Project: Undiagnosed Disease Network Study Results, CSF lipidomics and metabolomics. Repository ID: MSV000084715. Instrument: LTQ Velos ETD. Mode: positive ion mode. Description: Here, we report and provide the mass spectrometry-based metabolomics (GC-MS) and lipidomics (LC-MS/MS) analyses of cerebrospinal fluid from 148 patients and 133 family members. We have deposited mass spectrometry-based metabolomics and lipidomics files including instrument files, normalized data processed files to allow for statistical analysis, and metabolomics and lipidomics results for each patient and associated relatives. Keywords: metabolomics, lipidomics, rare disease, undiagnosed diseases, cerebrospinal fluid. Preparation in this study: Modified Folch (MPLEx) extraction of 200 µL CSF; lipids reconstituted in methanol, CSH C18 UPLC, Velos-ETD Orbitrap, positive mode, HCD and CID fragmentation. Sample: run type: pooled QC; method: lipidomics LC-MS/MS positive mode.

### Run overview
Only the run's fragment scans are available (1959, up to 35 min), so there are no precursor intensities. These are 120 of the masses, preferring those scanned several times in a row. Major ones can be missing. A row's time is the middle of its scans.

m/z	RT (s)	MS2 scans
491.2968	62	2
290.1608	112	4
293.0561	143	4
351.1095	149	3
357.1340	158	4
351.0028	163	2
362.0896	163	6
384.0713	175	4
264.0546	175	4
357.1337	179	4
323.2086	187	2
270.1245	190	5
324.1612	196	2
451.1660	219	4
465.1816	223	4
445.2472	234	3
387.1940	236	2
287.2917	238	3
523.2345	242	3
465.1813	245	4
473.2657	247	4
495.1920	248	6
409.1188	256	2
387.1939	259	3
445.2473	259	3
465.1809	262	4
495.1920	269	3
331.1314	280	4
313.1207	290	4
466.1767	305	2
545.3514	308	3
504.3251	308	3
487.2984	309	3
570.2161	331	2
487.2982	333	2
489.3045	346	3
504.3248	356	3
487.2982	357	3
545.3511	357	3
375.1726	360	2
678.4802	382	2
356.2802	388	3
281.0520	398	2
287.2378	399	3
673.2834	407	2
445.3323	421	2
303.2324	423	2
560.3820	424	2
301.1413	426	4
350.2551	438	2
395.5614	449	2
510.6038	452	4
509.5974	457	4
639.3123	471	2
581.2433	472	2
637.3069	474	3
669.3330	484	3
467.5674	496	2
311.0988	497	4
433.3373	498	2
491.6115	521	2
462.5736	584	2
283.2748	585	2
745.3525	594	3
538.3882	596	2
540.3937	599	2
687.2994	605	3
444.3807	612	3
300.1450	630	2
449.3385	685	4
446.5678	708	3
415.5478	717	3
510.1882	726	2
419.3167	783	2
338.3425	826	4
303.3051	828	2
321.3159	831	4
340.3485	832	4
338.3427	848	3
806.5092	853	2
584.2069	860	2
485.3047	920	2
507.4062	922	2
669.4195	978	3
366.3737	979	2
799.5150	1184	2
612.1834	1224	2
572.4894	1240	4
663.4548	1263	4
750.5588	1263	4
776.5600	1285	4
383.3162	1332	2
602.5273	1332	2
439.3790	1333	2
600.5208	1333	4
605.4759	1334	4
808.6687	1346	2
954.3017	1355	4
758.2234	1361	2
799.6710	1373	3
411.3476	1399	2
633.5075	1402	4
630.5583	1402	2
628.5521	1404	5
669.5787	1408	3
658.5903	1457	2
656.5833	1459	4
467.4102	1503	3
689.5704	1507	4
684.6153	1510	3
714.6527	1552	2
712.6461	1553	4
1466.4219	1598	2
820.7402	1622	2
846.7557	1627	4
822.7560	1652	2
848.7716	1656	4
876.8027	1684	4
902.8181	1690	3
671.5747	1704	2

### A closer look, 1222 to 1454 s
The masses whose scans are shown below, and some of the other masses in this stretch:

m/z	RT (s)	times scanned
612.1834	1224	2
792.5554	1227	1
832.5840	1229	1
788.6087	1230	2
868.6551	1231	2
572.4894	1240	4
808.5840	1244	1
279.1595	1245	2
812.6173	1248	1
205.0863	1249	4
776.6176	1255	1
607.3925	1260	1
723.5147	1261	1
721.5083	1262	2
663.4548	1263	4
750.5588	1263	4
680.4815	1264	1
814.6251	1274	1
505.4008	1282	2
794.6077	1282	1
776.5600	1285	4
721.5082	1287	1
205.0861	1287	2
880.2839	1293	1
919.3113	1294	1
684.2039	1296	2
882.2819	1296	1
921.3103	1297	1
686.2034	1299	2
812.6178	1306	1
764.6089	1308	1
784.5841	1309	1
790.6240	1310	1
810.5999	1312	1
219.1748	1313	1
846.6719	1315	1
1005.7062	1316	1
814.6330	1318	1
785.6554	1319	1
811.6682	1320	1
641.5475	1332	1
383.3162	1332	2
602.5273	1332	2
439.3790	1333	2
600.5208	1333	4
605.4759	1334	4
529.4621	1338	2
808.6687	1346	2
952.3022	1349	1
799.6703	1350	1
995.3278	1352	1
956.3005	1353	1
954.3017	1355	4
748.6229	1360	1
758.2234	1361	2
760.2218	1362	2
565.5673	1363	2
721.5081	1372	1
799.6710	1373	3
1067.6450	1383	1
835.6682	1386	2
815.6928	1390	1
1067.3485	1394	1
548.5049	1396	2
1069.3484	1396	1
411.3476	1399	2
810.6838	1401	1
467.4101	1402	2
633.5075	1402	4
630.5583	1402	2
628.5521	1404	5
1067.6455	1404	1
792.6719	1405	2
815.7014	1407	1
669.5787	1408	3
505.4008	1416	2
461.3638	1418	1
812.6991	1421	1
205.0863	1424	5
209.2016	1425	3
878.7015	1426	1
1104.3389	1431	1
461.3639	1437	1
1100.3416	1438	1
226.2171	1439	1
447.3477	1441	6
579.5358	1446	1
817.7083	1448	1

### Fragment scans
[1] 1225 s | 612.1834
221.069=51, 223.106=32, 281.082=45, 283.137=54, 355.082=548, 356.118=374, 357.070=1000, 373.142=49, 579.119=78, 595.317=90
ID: Reads as siloxane background ion. A better scan would help confirm this.

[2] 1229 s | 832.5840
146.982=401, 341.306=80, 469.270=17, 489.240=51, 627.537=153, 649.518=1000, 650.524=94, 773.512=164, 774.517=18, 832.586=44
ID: A weak lead: PC 38:4, C46H84NO8P, [M+Na]+.
Peaks:
- 832.586 = precursor
- 773.512 = C43H75NaO8P+ (loss of C3H9N)
- 627.537 = C41H71O4+
- 489.240 = C25H39NaO6P+
- 341.306 = C21H41O3+
- 146.982 = C2H5NaO4P+

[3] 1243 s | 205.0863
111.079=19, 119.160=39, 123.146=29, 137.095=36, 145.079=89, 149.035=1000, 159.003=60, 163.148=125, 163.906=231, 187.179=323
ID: Tentative composition C12H13O3+. A better scan would help confirm this. Much of the strong signal is not assigned to this ion.

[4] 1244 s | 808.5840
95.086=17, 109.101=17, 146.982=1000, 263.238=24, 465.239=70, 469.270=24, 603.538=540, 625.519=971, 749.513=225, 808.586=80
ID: Tentative composition C44H84NNaO8P+. Likely class: Glycerophospholipids.
Peaks:
- 808.586 = precursor
- 749.513 = C41H75NaO8P+ (loss of C3H9N)
- 603.538 = C39H71O4+
- 465.239 = C23H39NaO6P+
- 146.982 = C2H5NaO4P+

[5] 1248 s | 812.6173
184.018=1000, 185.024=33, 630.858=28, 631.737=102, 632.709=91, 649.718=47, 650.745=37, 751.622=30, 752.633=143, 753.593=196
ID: The ion is C46H87NO8P+. A better scan would help confirm this. Much of the strong signal is not assigned to this ion.

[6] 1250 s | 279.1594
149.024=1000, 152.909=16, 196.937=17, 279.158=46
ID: Likely formula C16H22O4 ([M+H]+, ion C16H23O4+).
Chance of each structure for C16H22O4 [M+H]+:
- 0.27 Dibutyl phthalate, CCCCOC(=O)c1ccccc1C(=O)OCCCC
- 0.06 Diisobutyl phthalate, CC(C)COC(=O)c1ccccc1C(=O)OCC(C)C
- 0.06 Octyl hydrogen phthalate, CCCCCCCCOC(=O)c1ccccc1C(=O)O
- 0.61 not listed
Peaks:
- 279.158 = precursor
- 149.024 = C8H5O3+

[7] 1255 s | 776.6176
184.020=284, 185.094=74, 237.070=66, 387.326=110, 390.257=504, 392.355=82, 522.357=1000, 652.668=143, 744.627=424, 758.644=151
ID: Tentative composition C43H87NO8P+.
Peaks:
- 522.357 = C26H53NO7P+
- 392.355 = C25H46NO2+
- 387.326 = C26H43O2+
- 185.094 = C6H18O4P+

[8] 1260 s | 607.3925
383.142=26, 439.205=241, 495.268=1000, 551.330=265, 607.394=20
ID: Likely formula C38H55O4P ([M+H]+, ion C38H56O4P+).
Chance of each structure for C38H55O4P [M+H]+:
- 0.16 CC(C)(C)c1ccc(OP(=O)(Oc2ccc(C(C)(C)C)cc2C(C)(C)C)Oc2ccc(C(C)(C)C)cc2C(C)(C)C)cc1 (in silico)
- 0.04 (2-tert-butylphenyl) bis(2,4-ditert-butylphenyl) phosphate, CC(C)(C)c1ccc(OP(=O)(Oc2ccccc2C(C)(C)C)Oc2ccc(C(C)(C)C)cc2C(C)(C)C)c(C(C)(C)C)c1
- 0.80 not listed
Peaks:
- 607.394 = precursor
- 551.330 = C34H48O4P+ (loss of C4H8)
- 495.268 = C30H40O4P+
- 439.205 = C26H32O4P+

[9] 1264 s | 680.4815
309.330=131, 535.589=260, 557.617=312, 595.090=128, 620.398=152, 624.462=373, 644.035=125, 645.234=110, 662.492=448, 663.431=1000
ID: Tentative composition C42H67NO4P+. This ion alone may not settle the call.

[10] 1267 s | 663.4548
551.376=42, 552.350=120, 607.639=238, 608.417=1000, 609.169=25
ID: [M+H]+ of C42H63O4P, probably Tris(2,4-di-tert-butylphenyl)phosphate, CC(C)(C)c1ccc(OP(=O)(Oc2ccc(C(C)(C)C)cc2C(C)(C)C)Oc2ccc(C(C)(C)C)cc2C(C)(C)C)c(C(C)(C)C)c1. Likely class: Organic phosphoric acids and derivatives. A better scan would help confirm this.
Chance of each structure for C42H63O4P [M+H]+:
- 0.78 Tris(2,4-di-tert-butylphenyl)phosphate, CC(C)(C)c1ccc(OP(=O)(Oc2ccc(C(C)(C)C)cc2C(C)(C)C)Oc2ccc(C(C)(C)C)cc2C(C)(C)C)c(C(C)(C)C)c1
- 0.22 not listed

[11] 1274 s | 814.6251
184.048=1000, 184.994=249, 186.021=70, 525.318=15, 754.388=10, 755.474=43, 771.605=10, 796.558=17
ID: Tentative composition C46H87NO8P+. What was isolated is the M+2 isotope of that ion.

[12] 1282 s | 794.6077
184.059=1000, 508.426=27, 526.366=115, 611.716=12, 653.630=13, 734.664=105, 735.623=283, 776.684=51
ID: Tentative composition C46H85NO7P+. This ion alone may not settle the call.

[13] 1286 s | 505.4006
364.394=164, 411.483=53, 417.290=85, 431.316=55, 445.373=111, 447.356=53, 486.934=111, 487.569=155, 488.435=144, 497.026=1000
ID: Tentative composition C30H53N2O4+. A better scan would help confirm this.

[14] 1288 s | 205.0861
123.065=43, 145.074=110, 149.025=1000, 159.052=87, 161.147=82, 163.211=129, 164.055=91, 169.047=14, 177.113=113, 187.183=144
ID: Tentative composition C12H13O3+. A better scan would help confirm this.
Peaks:
- 149.025 = C8H5O3+ (loss of C4H8)

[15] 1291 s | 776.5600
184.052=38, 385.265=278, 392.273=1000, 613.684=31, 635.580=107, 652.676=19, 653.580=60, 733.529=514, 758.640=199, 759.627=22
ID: Likely the lipid PE 40:5 (C45H80NO8P, [M+H-H2O]+).
Peaks:
- 635.580 = C44H75O2+

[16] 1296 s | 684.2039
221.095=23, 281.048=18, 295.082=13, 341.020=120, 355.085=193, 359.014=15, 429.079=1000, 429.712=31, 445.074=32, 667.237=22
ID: Reads as siloxane background ion. A better scan would help confirm this.

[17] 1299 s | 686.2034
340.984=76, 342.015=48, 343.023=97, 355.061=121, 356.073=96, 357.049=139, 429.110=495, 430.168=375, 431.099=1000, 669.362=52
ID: Reads as siloxane background ion. A better scan would help confirm this.

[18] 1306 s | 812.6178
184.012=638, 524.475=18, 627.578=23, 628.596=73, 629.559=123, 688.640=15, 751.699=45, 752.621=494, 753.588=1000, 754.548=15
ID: Tentative composition C46H87NO8P+. A better scan would help confirm this.

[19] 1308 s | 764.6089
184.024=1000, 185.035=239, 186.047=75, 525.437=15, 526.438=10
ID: A weak lead: PC 34:0, C42H84NO8P, [M+H]+. What was isolated is the M+2 isotope of that ion.

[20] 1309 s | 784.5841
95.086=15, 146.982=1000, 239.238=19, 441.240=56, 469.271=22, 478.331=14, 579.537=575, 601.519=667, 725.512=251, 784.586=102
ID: Tentative composition C42H84NNaO8P+.
Peaks:
- 784.586 = precursor
- 725.512 = C39H75NaO8P+ (loss of C3H9N)
- 579.537 = C37H71O4+
- 441.240 = C21H39NaO6P+
- 146.982 = C2H5NaO4P+

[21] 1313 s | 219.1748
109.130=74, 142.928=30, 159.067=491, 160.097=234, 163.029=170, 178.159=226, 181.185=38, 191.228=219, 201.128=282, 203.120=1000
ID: No confident match or formula.

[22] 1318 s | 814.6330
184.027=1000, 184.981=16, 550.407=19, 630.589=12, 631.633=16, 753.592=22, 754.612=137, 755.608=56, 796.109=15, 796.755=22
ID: Tentative composition C46H89NO8P+. A better scan would help confirm this.

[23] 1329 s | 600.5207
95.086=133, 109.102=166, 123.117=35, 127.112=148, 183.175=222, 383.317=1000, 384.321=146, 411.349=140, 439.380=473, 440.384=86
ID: Level 3: TG 32:0 | C35H66O6 | [M+NH4]+. Sum composition; the individual chains are not resolved.
Peaks:
- 439.380 = C27H51O4+
- 411.349 = C25H47O4+
- 383.317 = C23H43O4+
- 183.175 = C12H23O+
- 127.112 = C8H15O+
- 109.102 = C8H13+
- 95.086 = C7H11+

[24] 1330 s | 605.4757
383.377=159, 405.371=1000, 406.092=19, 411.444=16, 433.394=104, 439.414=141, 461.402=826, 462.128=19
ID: Comes out with scan 23, and together they fit one molecule, C35H66O6, as [M+NH4]+ there and [M+Na]+ here. The ion is then C35H66NaO6+.
Peaks:
- 461.402 = C30H53O3+
- 439.414 = C28H55O3+
- 405.371 = C25H50NaO2+

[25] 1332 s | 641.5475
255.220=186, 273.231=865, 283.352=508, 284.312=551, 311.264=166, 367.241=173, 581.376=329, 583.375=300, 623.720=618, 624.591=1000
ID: Tentative composition C37H73N2O6+. This ion alone may not settle the call.

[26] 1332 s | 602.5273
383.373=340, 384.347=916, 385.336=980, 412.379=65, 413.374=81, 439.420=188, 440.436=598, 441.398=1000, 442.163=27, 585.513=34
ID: Tentative composition C35H70NO6+. What was isolated is the M+2 isotope of that ion.

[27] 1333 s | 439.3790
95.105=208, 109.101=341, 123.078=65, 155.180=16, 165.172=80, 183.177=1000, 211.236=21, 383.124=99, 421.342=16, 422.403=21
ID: Tentative composition C27H51O4+. A better scan would help confirm this.

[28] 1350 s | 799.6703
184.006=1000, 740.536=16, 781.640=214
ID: The ion is C46H92N2O6P+. A better scan would help confirm this.

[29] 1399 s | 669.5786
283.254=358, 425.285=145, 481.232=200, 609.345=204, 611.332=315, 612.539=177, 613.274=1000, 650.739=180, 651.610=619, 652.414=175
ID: The ion is C39H77N2O6+. This ion alone may not settle the call.

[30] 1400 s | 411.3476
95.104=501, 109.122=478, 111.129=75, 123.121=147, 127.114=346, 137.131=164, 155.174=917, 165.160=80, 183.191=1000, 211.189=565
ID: The ion is C25H47O4+. A better scan would help confirm this.

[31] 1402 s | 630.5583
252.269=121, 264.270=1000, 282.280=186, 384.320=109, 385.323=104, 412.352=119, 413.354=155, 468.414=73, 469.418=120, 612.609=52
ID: Tentative composition C37H74NO6+. What was isolated is the M+2 isotope of that ion.

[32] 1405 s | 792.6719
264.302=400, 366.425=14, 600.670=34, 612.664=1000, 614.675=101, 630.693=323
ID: Tentative composition C48H90NO7+. A better scan would help confirm this.

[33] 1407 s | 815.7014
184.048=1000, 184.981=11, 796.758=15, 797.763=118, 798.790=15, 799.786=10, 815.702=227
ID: Tentative composition C47H96N2O6P+.

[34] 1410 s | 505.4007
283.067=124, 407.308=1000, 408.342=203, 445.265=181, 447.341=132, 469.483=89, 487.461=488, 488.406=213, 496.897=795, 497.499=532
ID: Tentative composition C30H53N2O4+. A better scan would help confirm this.

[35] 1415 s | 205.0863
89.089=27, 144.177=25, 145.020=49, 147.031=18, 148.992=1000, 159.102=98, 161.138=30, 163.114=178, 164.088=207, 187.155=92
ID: The ion is C12H13O3+. A better scan would help confirm this. Much of the strong signal is not assigned to this ion.

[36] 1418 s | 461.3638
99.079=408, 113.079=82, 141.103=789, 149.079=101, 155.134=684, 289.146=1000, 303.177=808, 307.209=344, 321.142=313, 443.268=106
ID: The ion is C29H49O4+. A better scan would help confirm this. Much of the strong signal is not assigned to this ion.

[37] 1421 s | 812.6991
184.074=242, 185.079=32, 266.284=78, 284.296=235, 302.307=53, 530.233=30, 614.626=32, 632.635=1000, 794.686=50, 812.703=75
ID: A weak lead: HexCer 42:1;O2, C48H93NO8, [M+H]+.
Peaks:
- 812.703 = precursor
- 794.686 = C48H92NO7+ (loss of H2O)
- 632.635 = C42H82NO2+
- 302.307 = C18H40NO2+
- 284.296 = C18H38NO+
- 266.284 = C18H36N+

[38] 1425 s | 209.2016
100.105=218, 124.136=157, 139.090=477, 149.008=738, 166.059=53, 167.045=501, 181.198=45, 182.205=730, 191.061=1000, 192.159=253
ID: The ion is C13H25N2+. A better scan would help confirm this. Much of the strong signal is not assigned to this ion.

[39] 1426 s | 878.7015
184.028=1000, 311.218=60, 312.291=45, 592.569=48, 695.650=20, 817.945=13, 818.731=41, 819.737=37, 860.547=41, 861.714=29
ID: Tentative composition C52H97NO7P+. A better scan would help confirm this.

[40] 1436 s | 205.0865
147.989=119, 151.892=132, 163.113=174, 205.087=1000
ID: Tentative composition C12H13O3+.

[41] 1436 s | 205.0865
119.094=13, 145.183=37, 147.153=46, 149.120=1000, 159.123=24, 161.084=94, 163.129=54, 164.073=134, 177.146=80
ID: The ion is C12H13O3+. A better scan would help confirm this. Much of the strong signal is not assigned to this ion.

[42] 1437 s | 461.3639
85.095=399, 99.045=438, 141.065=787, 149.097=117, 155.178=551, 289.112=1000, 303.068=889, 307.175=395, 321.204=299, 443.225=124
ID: The ion is C29H49O4+. A better scan would help confirm this. Much of the strong signal is not assigned to this ion.

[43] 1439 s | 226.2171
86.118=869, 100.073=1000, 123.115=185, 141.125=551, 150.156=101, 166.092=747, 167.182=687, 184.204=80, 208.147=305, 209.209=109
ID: The ion is C14H28NO+. A better scan would help confirm this. Much of the strong signal is not assigned to this ion.

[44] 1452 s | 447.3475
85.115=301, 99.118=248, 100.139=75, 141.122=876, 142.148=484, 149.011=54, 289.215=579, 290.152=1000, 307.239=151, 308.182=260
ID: Tentative composition C28H47O4+. Much of the strong signal is not assigned to this ion.

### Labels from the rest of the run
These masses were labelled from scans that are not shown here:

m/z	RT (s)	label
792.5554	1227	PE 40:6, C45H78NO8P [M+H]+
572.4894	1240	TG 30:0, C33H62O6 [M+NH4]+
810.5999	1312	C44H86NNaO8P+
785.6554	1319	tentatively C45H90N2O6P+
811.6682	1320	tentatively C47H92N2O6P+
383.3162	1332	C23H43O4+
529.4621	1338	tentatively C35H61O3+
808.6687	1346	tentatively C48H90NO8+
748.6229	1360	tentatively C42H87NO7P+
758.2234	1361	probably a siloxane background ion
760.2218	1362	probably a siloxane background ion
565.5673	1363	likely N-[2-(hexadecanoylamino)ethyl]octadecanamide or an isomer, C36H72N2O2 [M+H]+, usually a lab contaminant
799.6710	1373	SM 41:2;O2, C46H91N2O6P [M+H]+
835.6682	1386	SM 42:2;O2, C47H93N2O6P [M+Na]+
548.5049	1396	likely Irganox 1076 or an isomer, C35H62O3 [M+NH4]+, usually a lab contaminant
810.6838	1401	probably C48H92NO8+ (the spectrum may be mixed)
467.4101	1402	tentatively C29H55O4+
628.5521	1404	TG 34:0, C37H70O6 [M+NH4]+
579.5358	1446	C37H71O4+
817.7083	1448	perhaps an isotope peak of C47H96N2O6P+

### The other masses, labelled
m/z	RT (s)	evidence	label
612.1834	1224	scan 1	probably a siloxane background ion
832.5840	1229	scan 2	tentatively PC 38:4, C46H84NO8P [M+Na]+
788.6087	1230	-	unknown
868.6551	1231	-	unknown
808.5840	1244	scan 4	tentatively C44H84NNaO8P+
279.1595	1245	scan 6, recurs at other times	probably C16H22O4 [M+H]+ (perhaps background, or a peak's tail)
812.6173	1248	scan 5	probably C46H87NO8P+ (the spectrum may be mixed)
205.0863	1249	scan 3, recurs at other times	tentatively C12H13O3+ (the spectrum may be mixed) (perhaps background, or a peak's tail)
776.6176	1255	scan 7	tentatively C43H87NO8P+
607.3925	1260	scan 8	probably C38H55O4P [M+H]+
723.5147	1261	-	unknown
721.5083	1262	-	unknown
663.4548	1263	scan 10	likely Tris(2,4-di-tert-butylphenyl)phosphate, C42H63O4P [M+H]+, usually a lab contaminant
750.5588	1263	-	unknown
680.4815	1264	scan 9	tentatively C42H67NO4P+
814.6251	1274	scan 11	perhaps an isotope peak of C46H87NO8P+
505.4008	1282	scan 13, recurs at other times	tentatively C30H53N2O4+ (perhaps background, or a peak's tail)
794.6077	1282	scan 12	tentatively C46H85NO7P+
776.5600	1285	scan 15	likely PE 40:5, C45H80NO8P [M+H-H2O]+
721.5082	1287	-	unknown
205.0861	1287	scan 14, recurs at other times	tentatively C12H13O3+ (perhaps background, or a peak's tail)
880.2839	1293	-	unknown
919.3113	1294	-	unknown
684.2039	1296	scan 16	probably a siloxane background ion
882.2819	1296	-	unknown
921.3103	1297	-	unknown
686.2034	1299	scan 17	probably a siloxane background ion
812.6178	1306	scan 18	tentatively C46H87NO8P+
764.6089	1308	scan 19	perhaps an isotope peak of C42H85NO8P+
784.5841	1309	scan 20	tentatively C42H84NNaO8P+
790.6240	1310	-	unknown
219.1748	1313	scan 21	unknown
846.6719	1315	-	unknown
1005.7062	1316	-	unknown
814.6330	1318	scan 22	tentatively C46H89NO8P+
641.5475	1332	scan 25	tentatively C37H73N2O6+
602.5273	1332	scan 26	perhaps an isotope peak of C35H70NO6+
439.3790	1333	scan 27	tentatively C27H51O4+
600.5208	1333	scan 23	TG 32:0, C35H66O6 [M+NH4]+
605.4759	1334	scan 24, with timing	probably [M+Na]+ of the molecule that gives 600.5208 (TG 32:0)
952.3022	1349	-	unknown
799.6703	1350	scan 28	probably C46H92N2O6P+
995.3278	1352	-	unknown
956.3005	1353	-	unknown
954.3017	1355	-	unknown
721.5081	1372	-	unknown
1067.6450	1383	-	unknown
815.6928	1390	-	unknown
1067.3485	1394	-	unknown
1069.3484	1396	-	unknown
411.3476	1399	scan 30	probably C25H47O4+
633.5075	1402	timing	probably [M+Na]+ of the molecule that gives 628.5521 (TG 34:0)
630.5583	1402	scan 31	perhaps an isotope peak of C37H74NO6+
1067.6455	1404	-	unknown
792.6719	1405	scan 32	tentatively C48H90NO7+
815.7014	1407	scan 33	tentatively C47H96N2O6P+
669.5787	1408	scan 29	probably C39H77N2O6+
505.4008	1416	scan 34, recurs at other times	tentatively C30H53N2O4+ (perhaps background, or a peak's tail)
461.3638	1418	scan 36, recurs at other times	probably C29H49O4+ (the spectrum may be mixed) (perhaps background, or a peak's tail)
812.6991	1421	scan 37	tentatively HexCer 42:1;O2, C48H93NO8 [M+H]+
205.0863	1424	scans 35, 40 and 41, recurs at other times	probably C12H13O3+ (the spectrum may be mixed) (perhaps background, or a peak's tail)
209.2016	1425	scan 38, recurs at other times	probably C13H25N2+ (the spectrum may be mixed) (perhaps background, or a peak's tail)
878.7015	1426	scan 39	tentatively C52H97NO7P+
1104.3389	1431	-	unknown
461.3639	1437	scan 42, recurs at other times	probably C29H49O4+ (the spectrum may be mixed) (perhaps background, or a peak's tail)
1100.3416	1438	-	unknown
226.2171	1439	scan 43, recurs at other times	probably C14H28NO+ (the spectrum may be mixed) (perhaps background, or a peak's tail)
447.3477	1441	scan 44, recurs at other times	tentatively C28H47O4+ (the spectrum may be mixed) (perhaps background, or a peak's tail)

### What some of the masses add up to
- At 1333 s, 2 masses probably come from one molecule, TG 32:0 (C35H66O6): 600.5208 [M+NH4]+ and 605.4759 [M+Na]+.
- At 1404 s, 2 masses probably come from one molecule, TG 34:0 (C37H70O6): 628.5521 [M+NH4]+ and 633.5075 [M+Na]+.